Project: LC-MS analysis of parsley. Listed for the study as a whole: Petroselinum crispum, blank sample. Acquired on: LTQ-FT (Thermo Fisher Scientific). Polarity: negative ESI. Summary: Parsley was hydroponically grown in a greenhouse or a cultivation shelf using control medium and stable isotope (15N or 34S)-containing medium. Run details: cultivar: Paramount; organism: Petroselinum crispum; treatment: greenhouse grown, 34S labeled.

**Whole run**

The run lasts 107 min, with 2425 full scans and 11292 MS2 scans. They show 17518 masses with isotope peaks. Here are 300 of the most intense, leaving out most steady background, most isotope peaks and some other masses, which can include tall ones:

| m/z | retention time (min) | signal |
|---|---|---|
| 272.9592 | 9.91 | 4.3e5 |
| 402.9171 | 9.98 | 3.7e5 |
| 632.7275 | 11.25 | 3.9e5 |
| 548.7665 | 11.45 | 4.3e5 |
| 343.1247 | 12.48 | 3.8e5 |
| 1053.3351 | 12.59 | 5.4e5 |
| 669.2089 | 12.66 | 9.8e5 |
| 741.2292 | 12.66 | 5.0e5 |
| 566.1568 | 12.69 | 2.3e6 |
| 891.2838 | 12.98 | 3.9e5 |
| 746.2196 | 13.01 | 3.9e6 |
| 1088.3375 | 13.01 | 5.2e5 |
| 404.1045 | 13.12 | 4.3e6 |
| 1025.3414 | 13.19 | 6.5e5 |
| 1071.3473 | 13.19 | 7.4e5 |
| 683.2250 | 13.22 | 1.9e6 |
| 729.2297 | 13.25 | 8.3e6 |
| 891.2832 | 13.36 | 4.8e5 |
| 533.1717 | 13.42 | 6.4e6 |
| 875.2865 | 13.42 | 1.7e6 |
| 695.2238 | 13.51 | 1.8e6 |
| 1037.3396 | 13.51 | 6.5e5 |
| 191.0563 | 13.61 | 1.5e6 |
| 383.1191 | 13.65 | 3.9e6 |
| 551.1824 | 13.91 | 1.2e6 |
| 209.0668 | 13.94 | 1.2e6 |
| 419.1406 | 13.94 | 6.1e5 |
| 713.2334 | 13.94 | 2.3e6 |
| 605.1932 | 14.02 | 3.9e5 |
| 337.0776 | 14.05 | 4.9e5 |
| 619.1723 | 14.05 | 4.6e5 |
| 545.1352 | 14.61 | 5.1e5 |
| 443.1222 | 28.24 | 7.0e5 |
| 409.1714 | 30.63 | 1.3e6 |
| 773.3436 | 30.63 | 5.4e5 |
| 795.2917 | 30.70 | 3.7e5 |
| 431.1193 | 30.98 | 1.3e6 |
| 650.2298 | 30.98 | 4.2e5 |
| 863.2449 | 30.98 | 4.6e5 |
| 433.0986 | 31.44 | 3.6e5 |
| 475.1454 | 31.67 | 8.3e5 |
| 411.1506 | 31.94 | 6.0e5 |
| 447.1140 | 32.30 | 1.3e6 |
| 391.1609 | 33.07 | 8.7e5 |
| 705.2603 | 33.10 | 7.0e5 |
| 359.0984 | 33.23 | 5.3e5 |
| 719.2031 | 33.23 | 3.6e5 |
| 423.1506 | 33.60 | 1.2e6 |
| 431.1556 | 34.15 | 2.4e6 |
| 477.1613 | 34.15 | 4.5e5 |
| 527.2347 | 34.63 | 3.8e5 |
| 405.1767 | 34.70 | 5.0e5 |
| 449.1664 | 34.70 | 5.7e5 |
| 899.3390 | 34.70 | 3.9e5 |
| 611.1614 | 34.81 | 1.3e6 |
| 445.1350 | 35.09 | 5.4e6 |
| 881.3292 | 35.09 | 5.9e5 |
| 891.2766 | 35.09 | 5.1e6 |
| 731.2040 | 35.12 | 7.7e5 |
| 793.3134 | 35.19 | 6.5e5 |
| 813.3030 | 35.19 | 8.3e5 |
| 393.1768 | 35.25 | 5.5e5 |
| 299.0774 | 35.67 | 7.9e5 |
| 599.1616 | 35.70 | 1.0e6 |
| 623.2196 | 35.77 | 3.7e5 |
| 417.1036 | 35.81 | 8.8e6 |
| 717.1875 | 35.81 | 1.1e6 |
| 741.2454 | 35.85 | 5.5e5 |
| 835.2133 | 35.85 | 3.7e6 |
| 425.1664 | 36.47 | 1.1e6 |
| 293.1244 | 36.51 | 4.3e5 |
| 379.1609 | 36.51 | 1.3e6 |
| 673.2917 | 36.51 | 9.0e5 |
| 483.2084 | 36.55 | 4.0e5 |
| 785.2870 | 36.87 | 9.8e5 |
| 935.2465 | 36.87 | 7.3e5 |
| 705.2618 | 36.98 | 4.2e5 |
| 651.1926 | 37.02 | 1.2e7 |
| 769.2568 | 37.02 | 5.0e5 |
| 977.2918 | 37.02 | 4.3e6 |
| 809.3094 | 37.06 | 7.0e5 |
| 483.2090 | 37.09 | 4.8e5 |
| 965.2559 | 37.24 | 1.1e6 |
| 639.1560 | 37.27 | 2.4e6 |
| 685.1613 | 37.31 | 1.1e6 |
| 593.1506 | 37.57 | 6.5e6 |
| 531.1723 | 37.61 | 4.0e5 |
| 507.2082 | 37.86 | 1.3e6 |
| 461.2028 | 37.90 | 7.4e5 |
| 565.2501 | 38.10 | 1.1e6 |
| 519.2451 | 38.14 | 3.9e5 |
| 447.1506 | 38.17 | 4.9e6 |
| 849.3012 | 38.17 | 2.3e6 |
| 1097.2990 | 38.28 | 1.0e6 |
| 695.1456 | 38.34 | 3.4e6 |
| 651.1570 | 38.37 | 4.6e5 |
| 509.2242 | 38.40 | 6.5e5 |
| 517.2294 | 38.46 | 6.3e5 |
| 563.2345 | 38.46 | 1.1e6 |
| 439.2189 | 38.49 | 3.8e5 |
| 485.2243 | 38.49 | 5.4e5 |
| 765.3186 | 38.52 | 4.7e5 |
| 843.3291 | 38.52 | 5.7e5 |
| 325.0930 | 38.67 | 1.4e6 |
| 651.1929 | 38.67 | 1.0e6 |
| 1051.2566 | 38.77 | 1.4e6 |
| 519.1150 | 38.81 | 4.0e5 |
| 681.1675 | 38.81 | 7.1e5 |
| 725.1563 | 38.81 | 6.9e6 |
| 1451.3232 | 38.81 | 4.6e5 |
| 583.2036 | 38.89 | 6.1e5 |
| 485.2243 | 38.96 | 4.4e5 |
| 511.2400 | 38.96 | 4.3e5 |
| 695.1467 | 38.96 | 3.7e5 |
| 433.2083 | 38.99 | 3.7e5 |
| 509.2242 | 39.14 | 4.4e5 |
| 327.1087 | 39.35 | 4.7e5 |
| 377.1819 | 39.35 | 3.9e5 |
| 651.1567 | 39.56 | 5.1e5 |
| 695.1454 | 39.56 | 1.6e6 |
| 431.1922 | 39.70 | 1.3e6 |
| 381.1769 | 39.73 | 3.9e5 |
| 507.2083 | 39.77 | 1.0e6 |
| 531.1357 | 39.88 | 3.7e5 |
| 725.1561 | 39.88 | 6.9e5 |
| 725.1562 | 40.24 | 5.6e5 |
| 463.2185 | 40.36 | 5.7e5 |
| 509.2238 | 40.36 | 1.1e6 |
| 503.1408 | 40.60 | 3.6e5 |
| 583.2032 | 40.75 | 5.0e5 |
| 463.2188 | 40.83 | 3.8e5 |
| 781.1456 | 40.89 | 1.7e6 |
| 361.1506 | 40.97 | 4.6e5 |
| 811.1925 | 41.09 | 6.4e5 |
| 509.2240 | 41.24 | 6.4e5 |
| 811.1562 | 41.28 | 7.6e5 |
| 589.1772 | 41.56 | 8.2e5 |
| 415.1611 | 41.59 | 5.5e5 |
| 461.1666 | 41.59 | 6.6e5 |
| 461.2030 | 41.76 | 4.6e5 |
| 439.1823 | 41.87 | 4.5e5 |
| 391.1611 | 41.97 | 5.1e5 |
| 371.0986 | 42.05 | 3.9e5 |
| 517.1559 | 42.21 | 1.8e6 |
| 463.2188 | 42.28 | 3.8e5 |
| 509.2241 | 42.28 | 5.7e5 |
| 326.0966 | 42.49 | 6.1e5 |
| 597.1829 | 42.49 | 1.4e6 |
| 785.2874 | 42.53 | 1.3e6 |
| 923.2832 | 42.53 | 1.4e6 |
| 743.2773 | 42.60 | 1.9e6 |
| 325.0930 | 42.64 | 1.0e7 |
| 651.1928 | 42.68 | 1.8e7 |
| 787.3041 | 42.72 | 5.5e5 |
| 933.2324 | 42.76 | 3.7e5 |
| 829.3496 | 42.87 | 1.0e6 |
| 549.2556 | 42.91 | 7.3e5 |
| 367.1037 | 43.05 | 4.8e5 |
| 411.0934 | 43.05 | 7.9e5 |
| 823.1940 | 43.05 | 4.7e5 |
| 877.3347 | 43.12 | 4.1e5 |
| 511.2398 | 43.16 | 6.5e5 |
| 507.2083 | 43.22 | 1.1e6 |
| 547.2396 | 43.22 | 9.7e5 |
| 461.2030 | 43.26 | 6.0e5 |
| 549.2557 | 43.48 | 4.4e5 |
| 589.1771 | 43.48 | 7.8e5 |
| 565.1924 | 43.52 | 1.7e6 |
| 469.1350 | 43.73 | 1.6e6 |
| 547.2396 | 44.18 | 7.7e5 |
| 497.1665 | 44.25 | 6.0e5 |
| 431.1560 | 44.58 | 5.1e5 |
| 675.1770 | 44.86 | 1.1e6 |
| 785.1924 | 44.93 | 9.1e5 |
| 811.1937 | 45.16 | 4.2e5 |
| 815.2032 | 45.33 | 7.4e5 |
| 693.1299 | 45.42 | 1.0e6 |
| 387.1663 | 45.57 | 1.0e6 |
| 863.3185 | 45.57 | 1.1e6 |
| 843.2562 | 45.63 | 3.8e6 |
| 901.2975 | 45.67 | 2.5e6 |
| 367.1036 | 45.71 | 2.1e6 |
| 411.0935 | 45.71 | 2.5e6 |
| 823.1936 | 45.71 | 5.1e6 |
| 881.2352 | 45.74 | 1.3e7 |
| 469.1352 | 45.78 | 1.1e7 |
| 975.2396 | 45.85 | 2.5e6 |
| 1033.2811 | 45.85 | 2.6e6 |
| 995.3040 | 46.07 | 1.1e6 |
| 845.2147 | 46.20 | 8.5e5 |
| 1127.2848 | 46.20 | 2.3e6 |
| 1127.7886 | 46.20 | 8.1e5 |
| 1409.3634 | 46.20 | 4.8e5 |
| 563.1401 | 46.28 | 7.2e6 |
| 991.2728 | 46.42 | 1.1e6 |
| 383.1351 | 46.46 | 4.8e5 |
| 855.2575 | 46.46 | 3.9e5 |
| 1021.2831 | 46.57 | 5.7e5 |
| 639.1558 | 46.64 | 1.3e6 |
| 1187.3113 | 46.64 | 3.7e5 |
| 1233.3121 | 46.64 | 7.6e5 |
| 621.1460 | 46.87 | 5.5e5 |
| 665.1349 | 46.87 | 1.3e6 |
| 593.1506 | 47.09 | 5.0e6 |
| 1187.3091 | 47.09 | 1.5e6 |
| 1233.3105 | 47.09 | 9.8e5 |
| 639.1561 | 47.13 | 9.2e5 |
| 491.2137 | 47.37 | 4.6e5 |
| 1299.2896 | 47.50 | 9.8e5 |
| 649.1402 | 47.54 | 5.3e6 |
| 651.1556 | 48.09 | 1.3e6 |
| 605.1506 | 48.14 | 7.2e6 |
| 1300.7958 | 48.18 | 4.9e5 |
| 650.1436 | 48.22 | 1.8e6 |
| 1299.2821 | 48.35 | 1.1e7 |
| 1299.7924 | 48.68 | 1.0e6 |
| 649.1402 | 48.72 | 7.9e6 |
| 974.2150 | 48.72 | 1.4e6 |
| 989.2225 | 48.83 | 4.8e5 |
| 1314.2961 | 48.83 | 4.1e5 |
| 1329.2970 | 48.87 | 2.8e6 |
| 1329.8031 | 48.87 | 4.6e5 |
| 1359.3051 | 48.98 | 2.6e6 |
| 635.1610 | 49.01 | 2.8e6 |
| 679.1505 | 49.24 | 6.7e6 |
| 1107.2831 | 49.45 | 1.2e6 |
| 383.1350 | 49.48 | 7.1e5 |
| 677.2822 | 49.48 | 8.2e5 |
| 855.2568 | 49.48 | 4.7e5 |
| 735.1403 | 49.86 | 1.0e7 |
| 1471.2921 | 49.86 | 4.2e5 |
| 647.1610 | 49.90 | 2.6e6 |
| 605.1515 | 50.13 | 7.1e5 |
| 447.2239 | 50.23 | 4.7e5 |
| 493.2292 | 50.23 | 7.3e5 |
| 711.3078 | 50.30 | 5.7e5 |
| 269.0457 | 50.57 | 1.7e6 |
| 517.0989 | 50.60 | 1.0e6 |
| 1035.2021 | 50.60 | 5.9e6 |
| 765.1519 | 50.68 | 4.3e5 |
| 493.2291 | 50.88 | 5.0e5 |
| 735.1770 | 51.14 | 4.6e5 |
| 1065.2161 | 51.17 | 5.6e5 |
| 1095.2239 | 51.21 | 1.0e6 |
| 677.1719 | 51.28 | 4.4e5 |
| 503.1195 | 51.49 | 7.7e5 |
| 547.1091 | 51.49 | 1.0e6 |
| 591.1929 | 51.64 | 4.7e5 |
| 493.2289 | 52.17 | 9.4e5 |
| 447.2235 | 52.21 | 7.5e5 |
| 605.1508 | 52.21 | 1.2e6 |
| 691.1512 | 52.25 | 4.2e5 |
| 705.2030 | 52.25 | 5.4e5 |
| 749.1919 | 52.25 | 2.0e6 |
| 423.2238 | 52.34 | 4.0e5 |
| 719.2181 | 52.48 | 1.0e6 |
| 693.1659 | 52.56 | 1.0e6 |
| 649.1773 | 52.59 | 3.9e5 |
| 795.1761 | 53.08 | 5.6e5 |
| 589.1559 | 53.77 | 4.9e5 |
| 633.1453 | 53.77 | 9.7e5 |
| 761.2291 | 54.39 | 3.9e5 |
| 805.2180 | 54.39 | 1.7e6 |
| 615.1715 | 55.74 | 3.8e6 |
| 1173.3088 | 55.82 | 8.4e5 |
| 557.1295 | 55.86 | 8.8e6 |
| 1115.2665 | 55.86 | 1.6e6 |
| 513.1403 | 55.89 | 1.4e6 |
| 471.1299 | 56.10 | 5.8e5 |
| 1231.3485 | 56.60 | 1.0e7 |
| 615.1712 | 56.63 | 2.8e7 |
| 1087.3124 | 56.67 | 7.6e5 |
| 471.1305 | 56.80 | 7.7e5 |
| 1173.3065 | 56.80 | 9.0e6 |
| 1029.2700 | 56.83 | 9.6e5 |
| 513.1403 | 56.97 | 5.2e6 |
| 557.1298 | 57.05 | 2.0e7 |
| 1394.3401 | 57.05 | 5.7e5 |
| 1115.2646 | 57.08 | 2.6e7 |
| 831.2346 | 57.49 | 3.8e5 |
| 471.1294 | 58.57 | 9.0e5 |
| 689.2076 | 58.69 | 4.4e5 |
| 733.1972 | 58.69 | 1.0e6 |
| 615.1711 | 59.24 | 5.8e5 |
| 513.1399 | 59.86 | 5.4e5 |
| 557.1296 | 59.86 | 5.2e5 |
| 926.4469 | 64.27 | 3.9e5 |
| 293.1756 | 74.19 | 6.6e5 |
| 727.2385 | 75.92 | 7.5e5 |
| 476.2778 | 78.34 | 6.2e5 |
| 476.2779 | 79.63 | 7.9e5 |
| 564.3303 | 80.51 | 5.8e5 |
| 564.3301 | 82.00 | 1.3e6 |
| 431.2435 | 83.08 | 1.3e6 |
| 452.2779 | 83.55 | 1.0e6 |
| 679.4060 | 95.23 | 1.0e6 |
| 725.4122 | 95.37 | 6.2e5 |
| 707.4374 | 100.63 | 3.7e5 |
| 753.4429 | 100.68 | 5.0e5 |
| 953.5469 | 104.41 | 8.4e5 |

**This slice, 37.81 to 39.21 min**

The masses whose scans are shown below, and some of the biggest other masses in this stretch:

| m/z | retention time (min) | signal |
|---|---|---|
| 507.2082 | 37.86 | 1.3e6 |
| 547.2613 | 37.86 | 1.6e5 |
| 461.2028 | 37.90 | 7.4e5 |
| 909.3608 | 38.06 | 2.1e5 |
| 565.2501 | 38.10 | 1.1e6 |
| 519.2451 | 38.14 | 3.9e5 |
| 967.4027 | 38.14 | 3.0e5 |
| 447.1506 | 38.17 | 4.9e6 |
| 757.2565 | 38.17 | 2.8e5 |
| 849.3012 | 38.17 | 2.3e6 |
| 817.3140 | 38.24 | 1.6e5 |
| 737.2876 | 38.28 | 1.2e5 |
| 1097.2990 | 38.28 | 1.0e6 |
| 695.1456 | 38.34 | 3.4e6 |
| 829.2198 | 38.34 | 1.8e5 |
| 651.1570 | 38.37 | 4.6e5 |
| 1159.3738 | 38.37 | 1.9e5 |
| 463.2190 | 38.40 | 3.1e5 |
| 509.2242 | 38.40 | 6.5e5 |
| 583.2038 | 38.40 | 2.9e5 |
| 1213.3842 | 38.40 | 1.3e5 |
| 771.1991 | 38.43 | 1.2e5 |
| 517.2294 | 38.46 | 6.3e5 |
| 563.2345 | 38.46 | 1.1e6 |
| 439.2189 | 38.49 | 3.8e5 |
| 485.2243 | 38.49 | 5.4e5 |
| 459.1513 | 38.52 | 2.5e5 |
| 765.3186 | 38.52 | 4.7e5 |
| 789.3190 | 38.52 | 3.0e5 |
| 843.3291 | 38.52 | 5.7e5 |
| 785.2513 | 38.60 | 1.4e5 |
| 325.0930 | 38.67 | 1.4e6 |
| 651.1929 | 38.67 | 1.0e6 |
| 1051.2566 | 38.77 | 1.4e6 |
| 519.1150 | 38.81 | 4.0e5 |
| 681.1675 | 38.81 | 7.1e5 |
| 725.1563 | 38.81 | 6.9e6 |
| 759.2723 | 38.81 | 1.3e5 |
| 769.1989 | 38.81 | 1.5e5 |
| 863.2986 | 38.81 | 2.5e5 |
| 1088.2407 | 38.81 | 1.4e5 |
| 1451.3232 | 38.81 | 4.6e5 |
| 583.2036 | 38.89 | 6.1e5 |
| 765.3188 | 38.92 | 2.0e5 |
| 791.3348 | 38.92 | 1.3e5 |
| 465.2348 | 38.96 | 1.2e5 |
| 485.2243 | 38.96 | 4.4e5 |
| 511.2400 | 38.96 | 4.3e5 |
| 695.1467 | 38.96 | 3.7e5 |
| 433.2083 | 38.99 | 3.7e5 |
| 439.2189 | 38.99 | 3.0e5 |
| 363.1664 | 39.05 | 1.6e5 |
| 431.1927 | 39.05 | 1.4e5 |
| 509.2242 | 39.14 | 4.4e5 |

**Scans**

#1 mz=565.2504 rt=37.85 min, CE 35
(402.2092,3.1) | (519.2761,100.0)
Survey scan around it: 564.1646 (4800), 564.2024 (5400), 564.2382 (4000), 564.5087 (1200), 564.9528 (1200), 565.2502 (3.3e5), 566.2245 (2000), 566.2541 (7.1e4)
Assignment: Best ion formula, uncertain: C25H41O14-. A better scan would help confirm this. Much of the strong signal is not assigned to this ion.

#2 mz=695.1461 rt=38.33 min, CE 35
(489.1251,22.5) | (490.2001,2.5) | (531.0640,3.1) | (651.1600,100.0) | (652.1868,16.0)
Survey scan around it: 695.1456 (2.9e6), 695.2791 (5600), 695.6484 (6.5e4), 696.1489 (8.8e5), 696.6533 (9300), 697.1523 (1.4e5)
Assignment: Best ion formula, uncertain: C30H31O19-. A better scan would help confirm this.

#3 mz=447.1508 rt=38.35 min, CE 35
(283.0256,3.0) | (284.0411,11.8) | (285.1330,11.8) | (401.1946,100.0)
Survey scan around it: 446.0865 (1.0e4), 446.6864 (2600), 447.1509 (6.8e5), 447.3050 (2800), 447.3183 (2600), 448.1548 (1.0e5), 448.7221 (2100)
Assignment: Best ion formula, uncertain: C19H27O12-. A better scan would help confirm this. Much of the strong signal is not assigned to this ion.

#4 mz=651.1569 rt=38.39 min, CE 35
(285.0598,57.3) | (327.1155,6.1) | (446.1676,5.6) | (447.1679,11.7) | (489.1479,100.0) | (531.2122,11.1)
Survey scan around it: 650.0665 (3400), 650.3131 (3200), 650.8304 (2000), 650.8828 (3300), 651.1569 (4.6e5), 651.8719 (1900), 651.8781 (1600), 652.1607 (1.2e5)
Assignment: Best ion formula, uncertain: C29H31O17-.

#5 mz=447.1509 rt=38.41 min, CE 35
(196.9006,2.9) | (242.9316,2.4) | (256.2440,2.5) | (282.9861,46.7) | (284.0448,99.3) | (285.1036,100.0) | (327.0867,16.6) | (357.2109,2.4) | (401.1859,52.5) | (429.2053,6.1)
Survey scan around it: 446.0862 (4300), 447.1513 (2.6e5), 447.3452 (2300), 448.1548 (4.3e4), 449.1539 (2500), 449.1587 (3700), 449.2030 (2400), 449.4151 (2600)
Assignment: Best ion formula, uncertain: C19H27O12-. A better scan would help confirm this. Much of the strong signal is not assigned to this ion.

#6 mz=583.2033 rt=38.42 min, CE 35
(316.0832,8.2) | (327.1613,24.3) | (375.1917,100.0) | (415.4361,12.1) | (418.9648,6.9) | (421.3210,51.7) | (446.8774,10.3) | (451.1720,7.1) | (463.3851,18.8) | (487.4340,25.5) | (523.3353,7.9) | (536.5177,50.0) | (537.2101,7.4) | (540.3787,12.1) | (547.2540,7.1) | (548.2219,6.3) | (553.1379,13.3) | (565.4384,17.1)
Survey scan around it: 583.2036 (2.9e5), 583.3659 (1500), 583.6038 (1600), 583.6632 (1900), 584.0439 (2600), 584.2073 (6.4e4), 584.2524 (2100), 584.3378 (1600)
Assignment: Best ion formula, uncertain: C27H35O14-. A better scan would help confirm this. Much of the strong signal is not assigned to this ion.

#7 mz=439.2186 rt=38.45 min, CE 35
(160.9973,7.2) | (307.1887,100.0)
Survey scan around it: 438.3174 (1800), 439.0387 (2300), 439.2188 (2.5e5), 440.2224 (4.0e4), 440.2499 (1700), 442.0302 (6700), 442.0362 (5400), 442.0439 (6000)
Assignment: Best ion formula, uncertain: C19H35O11-. A better scan would help confirm this.

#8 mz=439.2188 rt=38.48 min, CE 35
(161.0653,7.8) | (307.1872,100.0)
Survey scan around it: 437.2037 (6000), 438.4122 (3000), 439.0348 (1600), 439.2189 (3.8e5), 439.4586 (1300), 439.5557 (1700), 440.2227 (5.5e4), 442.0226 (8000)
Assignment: Best ion formula, uncertain: C19H35O11-. A better scan would help confirm this. Much of the strong signal is not assigned to this ion.

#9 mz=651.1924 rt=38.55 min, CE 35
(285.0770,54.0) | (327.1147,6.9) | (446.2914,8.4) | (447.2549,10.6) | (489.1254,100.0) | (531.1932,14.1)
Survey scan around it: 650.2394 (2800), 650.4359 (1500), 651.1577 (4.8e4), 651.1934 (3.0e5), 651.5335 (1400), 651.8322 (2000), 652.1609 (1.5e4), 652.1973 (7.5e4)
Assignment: Best ion formula, uncertain: C30H35O16-. (p = 0.55).
Assigned peaks: 285.0770: C16H13O5-; 489.1254: C20H25O14- (loss of C10H10O2)

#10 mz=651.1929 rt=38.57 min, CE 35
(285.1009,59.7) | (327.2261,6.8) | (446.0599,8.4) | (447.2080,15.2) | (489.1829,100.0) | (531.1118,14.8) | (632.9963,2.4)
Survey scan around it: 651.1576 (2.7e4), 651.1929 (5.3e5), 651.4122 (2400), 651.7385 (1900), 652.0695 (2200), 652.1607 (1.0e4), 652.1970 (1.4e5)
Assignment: Best ion formula, uncertain: C30H35O16-. A better scan would help confirm this.

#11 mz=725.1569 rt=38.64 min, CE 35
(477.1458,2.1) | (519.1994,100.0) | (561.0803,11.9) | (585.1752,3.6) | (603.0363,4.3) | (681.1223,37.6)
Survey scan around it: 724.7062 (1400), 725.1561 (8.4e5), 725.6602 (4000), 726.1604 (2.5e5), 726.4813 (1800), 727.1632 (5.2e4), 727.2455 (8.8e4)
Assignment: Best ion formula, uncertain: C31H33O20-. A better scan would help confirm this.

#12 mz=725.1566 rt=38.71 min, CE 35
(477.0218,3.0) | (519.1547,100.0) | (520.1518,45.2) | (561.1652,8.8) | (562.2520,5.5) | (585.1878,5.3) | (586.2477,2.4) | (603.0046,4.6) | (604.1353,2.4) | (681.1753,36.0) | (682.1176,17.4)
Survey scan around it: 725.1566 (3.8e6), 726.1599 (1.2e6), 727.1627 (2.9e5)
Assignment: Best ion formula, uncertain: C31H33O20-. A better scan would help confirm this.

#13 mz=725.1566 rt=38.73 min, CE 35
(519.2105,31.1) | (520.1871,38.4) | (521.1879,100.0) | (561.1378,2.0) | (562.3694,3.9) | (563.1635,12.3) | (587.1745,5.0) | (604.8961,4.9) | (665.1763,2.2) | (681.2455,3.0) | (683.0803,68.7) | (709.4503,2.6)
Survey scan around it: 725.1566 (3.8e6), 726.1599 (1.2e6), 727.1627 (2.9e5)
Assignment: Best ion formula, uncertain: C31H33O20-. A better scan would help confirm this. Much of the strong signal is not assigned to this ion.

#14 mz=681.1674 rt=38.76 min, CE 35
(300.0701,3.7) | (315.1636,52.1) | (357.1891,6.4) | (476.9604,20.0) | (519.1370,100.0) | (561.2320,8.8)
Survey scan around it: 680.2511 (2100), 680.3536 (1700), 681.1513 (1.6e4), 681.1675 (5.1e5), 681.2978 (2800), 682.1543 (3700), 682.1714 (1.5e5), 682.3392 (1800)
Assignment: Best ion formula, uncertain: C30H33O18-. (p = 0.59).
Assigned peaks: 519.1370: C21H27O15- (loss of C9H6O3)

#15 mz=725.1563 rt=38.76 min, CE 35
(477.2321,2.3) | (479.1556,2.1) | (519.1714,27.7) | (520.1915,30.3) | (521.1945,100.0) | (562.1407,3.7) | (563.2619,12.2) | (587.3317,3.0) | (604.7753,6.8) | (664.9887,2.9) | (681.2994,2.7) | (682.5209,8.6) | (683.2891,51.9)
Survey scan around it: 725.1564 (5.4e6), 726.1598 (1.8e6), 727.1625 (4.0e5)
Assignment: Ion formula C31H33O20-; adduct and structure open. A better scan would help confirm this. Much of the strong signal is not assigned to this ion.

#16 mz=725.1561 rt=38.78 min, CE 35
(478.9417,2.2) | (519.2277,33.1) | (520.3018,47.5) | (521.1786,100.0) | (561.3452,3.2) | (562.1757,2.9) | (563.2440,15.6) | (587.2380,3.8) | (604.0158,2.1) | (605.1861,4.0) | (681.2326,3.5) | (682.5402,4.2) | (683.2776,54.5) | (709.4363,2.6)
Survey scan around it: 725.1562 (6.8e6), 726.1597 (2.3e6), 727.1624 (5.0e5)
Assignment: Ion formula C31H33O20-; adduct and structure open. A better scan would help confirm this. Much of the strong signal is not assigned to this ion.

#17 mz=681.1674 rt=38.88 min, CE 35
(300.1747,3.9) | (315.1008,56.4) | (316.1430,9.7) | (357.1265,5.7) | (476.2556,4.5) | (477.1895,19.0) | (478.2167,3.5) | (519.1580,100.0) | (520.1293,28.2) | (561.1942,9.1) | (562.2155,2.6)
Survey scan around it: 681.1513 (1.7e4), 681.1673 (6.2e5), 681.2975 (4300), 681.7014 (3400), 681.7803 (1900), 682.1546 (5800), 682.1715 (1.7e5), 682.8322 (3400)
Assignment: Ion formula C30H33O18-; adduct and structure open. A better scan would help confirm this.

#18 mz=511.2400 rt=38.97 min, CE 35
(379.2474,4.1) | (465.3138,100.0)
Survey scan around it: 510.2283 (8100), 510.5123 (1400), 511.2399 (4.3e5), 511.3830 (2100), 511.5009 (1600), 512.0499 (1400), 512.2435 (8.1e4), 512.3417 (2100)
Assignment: Ion formula C22H39O13-; adduct and structure open. A better scan would help confirm this. Much of the strong signal is not assigned to this ion.

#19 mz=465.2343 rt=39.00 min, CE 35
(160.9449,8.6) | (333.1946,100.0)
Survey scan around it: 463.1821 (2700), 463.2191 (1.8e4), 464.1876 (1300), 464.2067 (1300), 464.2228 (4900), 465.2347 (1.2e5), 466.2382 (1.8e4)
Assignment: Best ion formula, uncertain: C21H37O11-. Another ion of the same compound would help confirm this.

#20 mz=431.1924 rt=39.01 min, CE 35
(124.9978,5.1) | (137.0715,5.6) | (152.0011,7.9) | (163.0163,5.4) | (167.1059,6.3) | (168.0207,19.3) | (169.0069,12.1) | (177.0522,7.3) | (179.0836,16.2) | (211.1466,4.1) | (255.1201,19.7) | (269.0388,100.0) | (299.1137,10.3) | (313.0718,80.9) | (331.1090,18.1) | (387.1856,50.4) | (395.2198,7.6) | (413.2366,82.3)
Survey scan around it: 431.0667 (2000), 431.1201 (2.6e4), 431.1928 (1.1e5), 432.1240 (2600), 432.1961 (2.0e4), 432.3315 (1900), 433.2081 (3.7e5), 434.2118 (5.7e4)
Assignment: Best ion formula, uncertain: C20H31O10-. A better scan would help confirm this. Much of the strong signal is not assigned to this ion.

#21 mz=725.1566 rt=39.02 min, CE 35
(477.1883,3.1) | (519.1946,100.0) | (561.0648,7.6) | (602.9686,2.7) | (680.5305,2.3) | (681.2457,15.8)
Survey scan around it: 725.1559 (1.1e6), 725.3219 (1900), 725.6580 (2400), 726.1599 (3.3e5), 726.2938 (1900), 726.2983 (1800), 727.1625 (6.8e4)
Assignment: Ion formula C31H33O20-; adduct and structure open. A better scan would help confirm this. Much of the strong signal is not assigned to this ion.

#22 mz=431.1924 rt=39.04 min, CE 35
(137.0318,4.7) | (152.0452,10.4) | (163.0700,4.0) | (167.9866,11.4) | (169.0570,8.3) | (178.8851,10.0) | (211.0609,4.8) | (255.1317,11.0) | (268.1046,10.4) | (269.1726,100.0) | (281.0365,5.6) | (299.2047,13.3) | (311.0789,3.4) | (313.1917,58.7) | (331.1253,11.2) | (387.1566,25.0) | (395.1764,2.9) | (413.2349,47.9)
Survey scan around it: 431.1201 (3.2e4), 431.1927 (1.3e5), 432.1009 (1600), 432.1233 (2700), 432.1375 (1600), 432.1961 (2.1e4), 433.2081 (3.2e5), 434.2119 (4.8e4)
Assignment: Best ion formula, uncertain: C20H31O10-. A better scan would help confirm this. Much of the strong signal is not assigned to this ion.

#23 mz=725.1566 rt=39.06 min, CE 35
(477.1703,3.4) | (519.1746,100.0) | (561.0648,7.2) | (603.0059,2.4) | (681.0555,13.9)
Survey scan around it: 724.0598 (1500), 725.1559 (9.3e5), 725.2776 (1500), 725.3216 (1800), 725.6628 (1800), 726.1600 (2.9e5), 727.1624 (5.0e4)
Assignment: Ion formula C31H33O20-; adduct and structure open. A better scan would help confirm this.

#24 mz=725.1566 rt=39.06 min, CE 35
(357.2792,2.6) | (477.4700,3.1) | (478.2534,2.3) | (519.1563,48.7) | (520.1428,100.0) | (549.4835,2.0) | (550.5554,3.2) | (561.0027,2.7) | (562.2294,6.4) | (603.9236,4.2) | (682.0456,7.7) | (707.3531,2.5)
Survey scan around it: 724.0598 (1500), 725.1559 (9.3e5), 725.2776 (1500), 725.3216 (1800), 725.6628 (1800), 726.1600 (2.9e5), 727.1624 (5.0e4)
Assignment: C31H33O20-; most likely C31H34O20 as [M-H]-. No structure assigned. A better scan would help confirm this. (p = 0.90).
Assigned peaks: 520.1428: C21H28O15-•

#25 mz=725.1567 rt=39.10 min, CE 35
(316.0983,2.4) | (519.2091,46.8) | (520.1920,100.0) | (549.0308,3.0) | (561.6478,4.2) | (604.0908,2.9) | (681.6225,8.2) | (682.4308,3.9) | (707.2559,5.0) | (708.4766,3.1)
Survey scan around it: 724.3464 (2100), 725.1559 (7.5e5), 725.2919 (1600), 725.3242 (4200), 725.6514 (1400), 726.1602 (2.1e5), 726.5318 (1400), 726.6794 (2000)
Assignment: Ion formula C31H33O20-; adduct and structure open. A better scan would help confirm this.

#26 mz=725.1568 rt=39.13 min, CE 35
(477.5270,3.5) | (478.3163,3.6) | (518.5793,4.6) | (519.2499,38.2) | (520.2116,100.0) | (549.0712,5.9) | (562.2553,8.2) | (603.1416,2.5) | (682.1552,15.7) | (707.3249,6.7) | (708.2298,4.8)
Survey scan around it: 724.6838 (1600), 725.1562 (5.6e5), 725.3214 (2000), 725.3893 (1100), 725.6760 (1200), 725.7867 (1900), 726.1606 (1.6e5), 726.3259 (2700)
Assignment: C31H33O20-; most likely C31H34O20 as [M-H]-. No structure assigned. A better scan would help confirm this. (p = 0.90).
Assigned peaks: 549.0712: C20H21O18- (loss of C11H12O2)

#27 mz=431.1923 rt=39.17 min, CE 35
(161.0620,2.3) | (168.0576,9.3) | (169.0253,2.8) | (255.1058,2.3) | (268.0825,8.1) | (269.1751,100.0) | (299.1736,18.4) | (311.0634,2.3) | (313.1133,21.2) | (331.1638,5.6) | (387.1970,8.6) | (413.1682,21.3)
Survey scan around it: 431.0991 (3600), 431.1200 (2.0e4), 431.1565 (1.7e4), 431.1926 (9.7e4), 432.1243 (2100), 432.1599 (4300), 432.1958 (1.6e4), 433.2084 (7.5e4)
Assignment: Best ion formula, uncertain: C20H31O10-. A better scan would help confirm this. (p = 0.69).
Assigned peaks: 269.1751: C15H25O4- (loss of C5H6O6); 313.1133: C11H21O10- (loss of C9H10)

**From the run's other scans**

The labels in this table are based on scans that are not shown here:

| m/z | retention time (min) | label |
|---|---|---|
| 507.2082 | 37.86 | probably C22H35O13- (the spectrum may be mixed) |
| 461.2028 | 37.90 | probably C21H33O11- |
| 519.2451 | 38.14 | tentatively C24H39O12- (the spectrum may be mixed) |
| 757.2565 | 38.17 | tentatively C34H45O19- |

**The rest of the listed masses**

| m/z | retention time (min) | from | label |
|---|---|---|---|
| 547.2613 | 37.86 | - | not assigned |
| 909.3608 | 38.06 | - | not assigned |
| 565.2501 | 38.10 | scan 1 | tentatively C25H41O14- (the spectrum may be mixed) |
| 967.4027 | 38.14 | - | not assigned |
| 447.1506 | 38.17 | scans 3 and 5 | tentatively C19H27O12- (the spectrum may be mixed) |
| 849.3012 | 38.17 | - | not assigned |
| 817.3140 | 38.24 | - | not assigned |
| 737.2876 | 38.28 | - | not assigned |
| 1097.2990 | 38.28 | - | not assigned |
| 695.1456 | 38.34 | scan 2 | tentatively C30H31O19- |
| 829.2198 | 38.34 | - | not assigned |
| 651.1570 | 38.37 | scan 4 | tentatively C29H31O17- |
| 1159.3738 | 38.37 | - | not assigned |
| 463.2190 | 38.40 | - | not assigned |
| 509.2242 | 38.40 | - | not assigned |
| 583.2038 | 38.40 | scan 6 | tentatively C27H35O14- (the spectrum may be mixed) |
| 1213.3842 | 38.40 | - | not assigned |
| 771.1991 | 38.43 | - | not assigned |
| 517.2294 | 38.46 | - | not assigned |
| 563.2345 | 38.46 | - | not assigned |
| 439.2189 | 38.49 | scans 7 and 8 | tentatively C19H35O11- |
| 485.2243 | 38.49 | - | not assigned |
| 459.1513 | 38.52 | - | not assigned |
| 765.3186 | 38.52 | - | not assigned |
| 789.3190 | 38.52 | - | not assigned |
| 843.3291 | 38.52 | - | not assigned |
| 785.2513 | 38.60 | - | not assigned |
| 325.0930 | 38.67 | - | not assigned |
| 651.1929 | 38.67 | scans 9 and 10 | tentatively C30H35O16- |
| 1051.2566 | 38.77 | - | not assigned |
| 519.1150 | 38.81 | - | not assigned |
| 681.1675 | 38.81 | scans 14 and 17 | tentatively C30H33O18- |
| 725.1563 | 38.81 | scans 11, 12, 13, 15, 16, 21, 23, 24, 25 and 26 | probably C31H34O20 [M-H]- |
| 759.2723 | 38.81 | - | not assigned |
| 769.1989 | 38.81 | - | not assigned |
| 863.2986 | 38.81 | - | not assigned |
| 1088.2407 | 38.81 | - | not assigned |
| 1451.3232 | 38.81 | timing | probably [2M-H]- of the molecule that gives 725.1563 (C31H34O20) |
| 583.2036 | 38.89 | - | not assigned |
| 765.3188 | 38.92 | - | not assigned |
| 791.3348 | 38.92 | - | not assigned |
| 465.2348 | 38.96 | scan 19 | tentatively C21H37O11- |
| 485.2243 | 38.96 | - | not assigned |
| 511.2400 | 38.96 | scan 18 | probably C22H39O13- (the spectrum may be mixed) |
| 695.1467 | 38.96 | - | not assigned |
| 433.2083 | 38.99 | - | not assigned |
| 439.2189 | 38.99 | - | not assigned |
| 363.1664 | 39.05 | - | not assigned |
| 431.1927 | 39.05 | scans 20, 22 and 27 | tentatively C20H31O10- (the spectrum may be mixed) |
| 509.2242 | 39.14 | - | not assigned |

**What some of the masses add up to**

- At 38.81 min, 2 masses probably come from one molecule, C31H34O20: 725.1563 [M-H]- and 1451.3232 [2M-H]-.